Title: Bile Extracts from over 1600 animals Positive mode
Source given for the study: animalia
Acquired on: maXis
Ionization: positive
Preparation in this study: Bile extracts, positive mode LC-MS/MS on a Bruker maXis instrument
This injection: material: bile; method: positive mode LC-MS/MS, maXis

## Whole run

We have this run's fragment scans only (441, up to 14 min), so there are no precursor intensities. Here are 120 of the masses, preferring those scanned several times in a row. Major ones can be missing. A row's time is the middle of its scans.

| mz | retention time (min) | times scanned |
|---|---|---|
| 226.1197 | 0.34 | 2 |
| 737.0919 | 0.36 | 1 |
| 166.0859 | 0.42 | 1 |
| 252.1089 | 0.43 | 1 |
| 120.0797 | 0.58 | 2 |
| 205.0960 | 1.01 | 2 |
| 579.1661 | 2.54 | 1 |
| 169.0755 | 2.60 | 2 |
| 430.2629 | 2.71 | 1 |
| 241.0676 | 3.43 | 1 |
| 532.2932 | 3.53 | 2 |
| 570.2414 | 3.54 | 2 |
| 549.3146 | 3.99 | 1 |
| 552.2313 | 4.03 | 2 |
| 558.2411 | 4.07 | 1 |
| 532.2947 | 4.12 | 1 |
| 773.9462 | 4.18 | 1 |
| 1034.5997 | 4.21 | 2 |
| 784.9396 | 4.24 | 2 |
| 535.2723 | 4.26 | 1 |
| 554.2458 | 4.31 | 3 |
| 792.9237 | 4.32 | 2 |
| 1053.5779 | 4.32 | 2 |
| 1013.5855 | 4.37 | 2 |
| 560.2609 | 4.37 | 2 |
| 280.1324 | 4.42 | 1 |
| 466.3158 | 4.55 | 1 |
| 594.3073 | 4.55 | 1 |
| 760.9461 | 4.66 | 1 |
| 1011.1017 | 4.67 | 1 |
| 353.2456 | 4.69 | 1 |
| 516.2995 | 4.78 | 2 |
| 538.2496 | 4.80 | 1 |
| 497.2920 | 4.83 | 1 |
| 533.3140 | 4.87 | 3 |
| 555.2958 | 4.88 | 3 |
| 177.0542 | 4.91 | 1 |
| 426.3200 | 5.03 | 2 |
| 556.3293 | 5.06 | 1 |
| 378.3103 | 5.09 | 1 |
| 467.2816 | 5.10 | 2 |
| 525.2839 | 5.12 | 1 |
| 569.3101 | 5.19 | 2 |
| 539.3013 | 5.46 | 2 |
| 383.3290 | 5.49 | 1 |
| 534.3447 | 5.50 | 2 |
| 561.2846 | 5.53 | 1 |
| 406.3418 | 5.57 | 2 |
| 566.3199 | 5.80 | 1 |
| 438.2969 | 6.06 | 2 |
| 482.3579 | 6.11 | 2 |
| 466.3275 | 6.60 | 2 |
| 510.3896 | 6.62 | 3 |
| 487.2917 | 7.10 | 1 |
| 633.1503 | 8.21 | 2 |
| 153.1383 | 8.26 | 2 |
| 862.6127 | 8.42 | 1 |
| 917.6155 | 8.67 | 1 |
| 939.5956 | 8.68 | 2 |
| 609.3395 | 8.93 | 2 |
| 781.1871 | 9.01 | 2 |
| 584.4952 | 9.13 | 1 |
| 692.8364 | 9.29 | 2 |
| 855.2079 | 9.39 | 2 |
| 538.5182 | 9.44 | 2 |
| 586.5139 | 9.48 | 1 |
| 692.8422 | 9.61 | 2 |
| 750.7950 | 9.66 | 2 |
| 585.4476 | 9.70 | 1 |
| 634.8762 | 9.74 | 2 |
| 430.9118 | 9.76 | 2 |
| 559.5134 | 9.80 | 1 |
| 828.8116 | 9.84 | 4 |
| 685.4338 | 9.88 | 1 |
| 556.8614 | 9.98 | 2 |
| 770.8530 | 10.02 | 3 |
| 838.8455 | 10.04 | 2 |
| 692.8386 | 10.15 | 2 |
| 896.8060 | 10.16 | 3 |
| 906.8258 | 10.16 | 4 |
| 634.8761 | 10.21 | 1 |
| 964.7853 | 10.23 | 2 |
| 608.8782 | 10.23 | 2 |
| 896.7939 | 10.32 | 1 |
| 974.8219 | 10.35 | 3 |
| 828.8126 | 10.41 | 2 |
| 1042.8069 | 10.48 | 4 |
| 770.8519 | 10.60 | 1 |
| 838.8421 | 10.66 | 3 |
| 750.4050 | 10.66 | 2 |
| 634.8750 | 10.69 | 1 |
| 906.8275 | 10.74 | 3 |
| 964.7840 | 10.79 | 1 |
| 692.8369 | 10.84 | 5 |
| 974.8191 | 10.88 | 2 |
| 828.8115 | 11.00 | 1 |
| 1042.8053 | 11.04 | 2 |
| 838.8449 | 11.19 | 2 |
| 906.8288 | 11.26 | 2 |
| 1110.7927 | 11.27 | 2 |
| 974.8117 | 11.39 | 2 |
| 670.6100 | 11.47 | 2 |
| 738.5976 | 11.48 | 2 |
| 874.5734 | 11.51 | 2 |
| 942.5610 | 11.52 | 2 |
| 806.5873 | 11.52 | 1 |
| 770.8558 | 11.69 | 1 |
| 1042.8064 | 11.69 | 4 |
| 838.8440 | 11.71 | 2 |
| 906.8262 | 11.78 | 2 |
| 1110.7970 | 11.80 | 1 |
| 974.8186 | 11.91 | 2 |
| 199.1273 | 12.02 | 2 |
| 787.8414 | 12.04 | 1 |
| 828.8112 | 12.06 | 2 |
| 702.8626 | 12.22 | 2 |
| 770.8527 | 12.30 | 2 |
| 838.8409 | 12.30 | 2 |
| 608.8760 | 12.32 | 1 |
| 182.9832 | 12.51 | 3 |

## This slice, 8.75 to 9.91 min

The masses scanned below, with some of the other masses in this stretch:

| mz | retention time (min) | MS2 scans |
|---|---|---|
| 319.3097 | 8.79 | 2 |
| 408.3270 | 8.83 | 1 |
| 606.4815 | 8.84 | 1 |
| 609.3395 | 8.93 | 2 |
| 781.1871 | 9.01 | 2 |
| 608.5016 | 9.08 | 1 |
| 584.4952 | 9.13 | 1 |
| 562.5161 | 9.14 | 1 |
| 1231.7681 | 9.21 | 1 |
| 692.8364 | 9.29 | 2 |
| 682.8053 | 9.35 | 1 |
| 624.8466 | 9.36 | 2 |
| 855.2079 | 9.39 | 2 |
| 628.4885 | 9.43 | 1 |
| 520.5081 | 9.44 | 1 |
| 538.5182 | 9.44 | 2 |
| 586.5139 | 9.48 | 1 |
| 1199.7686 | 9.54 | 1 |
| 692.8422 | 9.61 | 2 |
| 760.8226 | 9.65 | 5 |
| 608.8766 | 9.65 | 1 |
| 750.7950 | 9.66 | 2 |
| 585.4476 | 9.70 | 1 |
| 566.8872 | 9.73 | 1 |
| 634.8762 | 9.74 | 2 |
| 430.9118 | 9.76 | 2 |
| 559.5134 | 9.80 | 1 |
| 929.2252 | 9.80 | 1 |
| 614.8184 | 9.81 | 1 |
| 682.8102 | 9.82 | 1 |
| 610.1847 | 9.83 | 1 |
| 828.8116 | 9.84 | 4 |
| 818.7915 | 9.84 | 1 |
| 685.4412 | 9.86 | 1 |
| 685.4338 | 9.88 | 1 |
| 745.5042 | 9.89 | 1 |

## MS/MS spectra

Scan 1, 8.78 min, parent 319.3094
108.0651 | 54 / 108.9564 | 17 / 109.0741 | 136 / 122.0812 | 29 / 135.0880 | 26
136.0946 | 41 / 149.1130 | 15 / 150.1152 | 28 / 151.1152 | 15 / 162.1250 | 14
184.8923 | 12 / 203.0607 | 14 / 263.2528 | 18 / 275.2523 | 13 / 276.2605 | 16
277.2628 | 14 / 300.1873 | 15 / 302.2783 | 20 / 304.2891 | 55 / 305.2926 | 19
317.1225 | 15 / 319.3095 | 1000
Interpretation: Best ion formula, uncertain: C21H39N2+.

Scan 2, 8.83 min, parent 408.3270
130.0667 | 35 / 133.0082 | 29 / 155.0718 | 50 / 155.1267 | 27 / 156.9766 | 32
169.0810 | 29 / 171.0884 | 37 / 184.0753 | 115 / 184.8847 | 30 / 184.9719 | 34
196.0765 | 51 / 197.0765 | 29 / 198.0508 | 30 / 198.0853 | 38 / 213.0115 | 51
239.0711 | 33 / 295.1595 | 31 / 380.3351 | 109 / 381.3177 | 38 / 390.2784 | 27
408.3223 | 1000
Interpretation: Best ion formula, uncertain: C21H47NO4P+. This scan alone may not settle the call.

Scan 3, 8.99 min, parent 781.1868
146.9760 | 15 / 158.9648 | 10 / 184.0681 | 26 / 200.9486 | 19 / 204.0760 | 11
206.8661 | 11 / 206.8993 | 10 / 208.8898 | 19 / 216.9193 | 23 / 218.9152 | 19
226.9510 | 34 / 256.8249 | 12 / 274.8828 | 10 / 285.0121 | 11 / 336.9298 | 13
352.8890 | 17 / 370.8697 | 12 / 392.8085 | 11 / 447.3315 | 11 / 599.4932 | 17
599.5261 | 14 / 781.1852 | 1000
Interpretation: Reads as siloxane background ion. This scan alone may not settle the call.

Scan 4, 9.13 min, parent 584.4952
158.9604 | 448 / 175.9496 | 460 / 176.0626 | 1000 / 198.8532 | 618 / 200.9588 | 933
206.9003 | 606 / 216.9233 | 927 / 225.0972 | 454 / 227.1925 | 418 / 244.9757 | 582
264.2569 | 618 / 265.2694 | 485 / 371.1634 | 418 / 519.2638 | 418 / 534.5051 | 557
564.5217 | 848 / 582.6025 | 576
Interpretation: Best ion formula, uncertain: C36H67NNaO3+. This scan alone may not settle the call.

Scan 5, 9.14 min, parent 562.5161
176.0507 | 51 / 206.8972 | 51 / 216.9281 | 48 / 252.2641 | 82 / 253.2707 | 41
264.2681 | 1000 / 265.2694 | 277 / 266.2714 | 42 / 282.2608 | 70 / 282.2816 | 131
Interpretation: Cer 18:1;O2/18:2, C36H67NO3, [M+H]+; ceramide by its class-specific fragments. Double-bond positions are not determined.

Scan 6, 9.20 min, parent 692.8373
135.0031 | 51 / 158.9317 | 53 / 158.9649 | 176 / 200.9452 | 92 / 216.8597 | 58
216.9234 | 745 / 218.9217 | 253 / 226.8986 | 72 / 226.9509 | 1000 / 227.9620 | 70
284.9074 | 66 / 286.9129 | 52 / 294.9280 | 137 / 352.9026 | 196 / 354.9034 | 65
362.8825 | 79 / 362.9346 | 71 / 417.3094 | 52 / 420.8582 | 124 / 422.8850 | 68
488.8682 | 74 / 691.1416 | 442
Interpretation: Reads as inorganic or metal-containing ion. This scan alone may not settle the call.

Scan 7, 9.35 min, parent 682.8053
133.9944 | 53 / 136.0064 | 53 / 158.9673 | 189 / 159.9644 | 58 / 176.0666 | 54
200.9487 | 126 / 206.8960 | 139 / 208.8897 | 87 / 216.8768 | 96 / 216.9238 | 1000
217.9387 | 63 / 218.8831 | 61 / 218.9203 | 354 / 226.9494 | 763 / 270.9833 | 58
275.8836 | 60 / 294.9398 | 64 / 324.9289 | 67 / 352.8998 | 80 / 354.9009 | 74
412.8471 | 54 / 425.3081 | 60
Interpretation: Reads as inorganic or metal-containing ion.

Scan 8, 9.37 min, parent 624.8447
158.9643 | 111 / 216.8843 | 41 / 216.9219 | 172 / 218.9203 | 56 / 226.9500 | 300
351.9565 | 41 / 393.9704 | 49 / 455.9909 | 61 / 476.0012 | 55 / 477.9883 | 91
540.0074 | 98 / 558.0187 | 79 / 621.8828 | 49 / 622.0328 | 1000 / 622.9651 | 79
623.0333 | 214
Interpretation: Reads as inorganic or metal-containing ion. This scan alone may not settle the call.

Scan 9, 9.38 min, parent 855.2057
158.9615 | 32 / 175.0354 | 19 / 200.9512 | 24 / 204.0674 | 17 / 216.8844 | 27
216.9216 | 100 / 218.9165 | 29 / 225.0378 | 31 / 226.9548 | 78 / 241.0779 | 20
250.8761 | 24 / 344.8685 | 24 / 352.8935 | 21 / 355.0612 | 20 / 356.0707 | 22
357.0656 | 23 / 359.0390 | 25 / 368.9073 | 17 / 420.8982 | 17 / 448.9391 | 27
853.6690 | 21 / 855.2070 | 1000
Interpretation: Best ion formula, uncertain: C42H40NaO18+. This scan alone may not settle the call.

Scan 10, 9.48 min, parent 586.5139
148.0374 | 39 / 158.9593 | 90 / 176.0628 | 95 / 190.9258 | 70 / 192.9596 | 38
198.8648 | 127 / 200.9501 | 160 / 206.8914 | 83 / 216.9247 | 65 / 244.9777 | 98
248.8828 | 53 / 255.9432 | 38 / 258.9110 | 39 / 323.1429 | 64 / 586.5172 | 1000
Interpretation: Best ion formula, uncertain: C38H68NO3+. This scan alone may not settle the call.

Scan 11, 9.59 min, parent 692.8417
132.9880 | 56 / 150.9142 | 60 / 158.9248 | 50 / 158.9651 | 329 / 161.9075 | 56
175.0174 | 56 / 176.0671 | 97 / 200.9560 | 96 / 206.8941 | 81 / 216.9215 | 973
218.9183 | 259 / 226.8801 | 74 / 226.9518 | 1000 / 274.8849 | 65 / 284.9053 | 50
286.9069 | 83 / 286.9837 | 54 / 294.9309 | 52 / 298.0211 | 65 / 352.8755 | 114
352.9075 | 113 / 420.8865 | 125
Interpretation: Reads as inorganic or metal-containing ion.

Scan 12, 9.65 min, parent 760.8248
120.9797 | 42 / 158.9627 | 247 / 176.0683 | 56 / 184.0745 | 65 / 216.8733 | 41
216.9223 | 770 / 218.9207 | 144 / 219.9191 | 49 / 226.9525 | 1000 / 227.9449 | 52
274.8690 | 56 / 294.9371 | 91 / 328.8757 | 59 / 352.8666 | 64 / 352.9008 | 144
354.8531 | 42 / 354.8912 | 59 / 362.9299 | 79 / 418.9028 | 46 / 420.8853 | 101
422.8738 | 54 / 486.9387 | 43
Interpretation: Likely salt cluster ion: C10H10O20ClNa12+.

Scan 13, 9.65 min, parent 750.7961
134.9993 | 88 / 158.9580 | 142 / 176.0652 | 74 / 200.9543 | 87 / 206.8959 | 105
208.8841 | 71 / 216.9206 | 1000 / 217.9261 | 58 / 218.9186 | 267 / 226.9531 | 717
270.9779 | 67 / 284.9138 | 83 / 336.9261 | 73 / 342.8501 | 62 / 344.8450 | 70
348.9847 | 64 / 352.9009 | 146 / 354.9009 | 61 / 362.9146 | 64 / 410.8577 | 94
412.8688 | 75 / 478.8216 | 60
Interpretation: Likely salt cluster ion: C9H9O18Cl2Na12+.

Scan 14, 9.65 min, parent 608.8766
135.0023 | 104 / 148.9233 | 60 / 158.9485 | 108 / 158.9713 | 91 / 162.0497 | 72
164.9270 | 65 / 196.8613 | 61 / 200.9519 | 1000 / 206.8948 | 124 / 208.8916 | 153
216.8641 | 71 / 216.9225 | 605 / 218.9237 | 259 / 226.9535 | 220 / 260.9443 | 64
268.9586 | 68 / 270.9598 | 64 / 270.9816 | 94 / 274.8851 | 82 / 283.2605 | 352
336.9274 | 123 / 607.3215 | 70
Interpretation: Reads as inorganic or metal-containing ion. This scan alone may not settle the call.

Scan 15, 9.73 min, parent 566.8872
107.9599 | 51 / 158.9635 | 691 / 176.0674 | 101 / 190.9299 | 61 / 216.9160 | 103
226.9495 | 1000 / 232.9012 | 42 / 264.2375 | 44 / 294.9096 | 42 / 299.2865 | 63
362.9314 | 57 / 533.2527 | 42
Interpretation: Reads as salt cluster ion.

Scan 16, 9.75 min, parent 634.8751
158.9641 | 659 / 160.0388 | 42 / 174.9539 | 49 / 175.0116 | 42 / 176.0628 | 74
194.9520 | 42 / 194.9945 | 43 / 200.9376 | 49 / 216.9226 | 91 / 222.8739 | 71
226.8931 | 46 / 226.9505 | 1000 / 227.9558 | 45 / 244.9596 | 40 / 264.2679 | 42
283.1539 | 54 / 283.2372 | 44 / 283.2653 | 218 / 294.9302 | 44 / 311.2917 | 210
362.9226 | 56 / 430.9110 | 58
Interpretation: Reads as salt cluster ion.

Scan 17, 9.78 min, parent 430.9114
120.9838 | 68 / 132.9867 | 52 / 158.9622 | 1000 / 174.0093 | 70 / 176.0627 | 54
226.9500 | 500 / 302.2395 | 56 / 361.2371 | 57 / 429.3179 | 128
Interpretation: Reads as salt cluster ion.

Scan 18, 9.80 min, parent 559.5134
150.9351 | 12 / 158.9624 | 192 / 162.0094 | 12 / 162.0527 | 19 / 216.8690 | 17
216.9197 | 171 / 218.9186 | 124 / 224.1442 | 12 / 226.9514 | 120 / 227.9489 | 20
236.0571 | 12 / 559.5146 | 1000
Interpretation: Reads as inorganic or metal-containing ion.

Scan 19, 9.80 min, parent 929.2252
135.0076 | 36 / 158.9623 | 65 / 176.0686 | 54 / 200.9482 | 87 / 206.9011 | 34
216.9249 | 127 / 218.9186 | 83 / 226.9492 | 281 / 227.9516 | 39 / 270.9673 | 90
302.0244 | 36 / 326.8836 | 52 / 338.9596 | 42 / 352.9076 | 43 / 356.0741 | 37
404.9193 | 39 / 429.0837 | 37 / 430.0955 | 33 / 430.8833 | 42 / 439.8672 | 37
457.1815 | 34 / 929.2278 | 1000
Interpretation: Reads as siloxane background ion. This scan alone may not settle the call.

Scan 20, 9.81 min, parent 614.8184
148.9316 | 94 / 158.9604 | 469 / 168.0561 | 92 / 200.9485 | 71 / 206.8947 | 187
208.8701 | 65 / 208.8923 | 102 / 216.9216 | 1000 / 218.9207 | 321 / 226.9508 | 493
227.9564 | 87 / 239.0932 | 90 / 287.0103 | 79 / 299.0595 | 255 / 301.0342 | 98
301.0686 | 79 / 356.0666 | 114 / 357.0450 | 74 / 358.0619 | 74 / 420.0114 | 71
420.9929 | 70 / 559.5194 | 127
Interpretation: Reads as inorganic or metal-containing ion. This scan alone may not settle the call.

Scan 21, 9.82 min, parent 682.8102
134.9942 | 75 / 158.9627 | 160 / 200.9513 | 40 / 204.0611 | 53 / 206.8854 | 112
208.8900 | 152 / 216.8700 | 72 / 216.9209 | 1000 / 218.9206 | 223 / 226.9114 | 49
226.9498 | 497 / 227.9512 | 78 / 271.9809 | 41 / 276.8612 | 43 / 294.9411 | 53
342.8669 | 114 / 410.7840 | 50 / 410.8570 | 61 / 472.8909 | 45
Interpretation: Reads as inorganic or metal-containing ion.

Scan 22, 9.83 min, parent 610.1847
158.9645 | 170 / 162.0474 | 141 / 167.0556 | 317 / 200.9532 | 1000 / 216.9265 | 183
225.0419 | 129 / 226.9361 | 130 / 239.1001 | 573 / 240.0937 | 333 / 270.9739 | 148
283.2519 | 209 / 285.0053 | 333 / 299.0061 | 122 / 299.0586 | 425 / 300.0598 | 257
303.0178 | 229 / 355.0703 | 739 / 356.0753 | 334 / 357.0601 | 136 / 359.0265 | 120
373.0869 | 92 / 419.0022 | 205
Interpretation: Reads as siloxane background ion. This scan alone may not settle the call.

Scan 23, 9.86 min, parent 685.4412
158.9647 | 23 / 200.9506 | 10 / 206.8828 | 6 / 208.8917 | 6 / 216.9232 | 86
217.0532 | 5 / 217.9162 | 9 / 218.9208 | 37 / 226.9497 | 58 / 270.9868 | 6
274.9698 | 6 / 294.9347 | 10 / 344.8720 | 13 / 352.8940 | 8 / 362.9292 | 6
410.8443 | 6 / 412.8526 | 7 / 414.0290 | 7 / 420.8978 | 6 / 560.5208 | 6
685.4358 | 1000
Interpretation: Best ion formula, uncertain: C42H63NaO4P+. Another ion of the same compound would help confirm this.

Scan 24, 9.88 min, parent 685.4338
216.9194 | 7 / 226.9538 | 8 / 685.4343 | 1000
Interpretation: Composition C42H63NaO4P+; not identified further. Another ion of the same compound would help confirm this.

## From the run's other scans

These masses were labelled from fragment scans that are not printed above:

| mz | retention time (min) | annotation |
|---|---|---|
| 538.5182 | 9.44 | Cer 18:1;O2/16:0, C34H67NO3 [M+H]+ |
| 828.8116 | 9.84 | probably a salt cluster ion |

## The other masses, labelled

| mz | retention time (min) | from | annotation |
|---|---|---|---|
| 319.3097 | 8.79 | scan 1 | tentatively C21H39N2+ |
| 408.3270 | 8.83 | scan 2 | tentatively C21H47NO4P+ |
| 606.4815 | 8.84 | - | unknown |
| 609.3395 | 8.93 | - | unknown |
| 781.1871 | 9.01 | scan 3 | probably a siloxane background ion |
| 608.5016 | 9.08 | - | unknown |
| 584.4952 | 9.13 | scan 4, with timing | probably [M+Na]+ of the molecule that gives 562.5161 (Cer 18:1;O2/18:2) |
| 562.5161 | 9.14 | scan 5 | Cer 18:1;O2/18:2, C36H67NO3 [M+H]+ |
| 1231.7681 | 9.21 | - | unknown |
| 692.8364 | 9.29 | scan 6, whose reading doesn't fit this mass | unknown |
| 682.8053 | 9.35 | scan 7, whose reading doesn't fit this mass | unknown |
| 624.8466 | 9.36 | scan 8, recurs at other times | probably an inorganic or metal-containing ion (perhaps background, or a peak's tail) |
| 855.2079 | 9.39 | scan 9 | tentatively C42H40NaO18+ |
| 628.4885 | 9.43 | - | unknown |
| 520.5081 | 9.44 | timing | probably [M+H-H2O]+ of the molecule that gives 538.5182 (Cer 18:1;O2/16:0) |
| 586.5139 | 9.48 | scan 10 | tentatively C38H68NO3+ |
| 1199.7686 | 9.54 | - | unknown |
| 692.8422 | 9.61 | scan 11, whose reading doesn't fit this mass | unknown |
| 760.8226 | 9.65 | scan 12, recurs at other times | probably a salt cluster ion (perhaps background, or a peak's tail) |
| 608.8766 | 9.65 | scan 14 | probably an inorganic or metal-containing ion |
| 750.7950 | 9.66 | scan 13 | probably a salt cluster ion |
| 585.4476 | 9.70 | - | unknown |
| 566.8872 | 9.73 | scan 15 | probably a salt cluster ion |
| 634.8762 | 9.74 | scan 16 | probably a salt cluster ion |
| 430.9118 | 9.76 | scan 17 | probably a salt cluster ion |
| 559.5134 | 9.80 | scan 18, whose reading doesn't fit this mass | unknown |
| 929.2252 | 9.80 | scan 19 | probably a siloxane background ion |
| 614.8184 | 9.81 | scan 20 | probably an inorganic or metal-containing ion |
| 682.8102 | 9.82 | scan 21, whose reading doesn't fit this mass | unknown |
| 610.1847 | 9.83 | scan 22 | probably a siloxane background ion |
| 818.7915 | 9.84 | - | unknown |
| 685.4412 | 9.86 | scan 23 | tentatively C42H63NaO4P+ |
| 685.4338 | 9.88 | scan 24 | probably C42H63NaO4P+ |
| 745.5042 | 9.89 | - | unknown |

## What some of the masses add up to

- At 9.14 min, 2 masses probably come from one molecule, Cer 18:1;O2/18:2 (C36H67NO3): 562.5161 [M+H]+ and 584.4952 [M+Na]+.
- At 9.44 min, 2 masses probably come from one molecule, Cer 18:1;O2/16:0 (C34H67NO3): 538.5182 [M+H]+ and 520.5081 [M+H-H2O]+.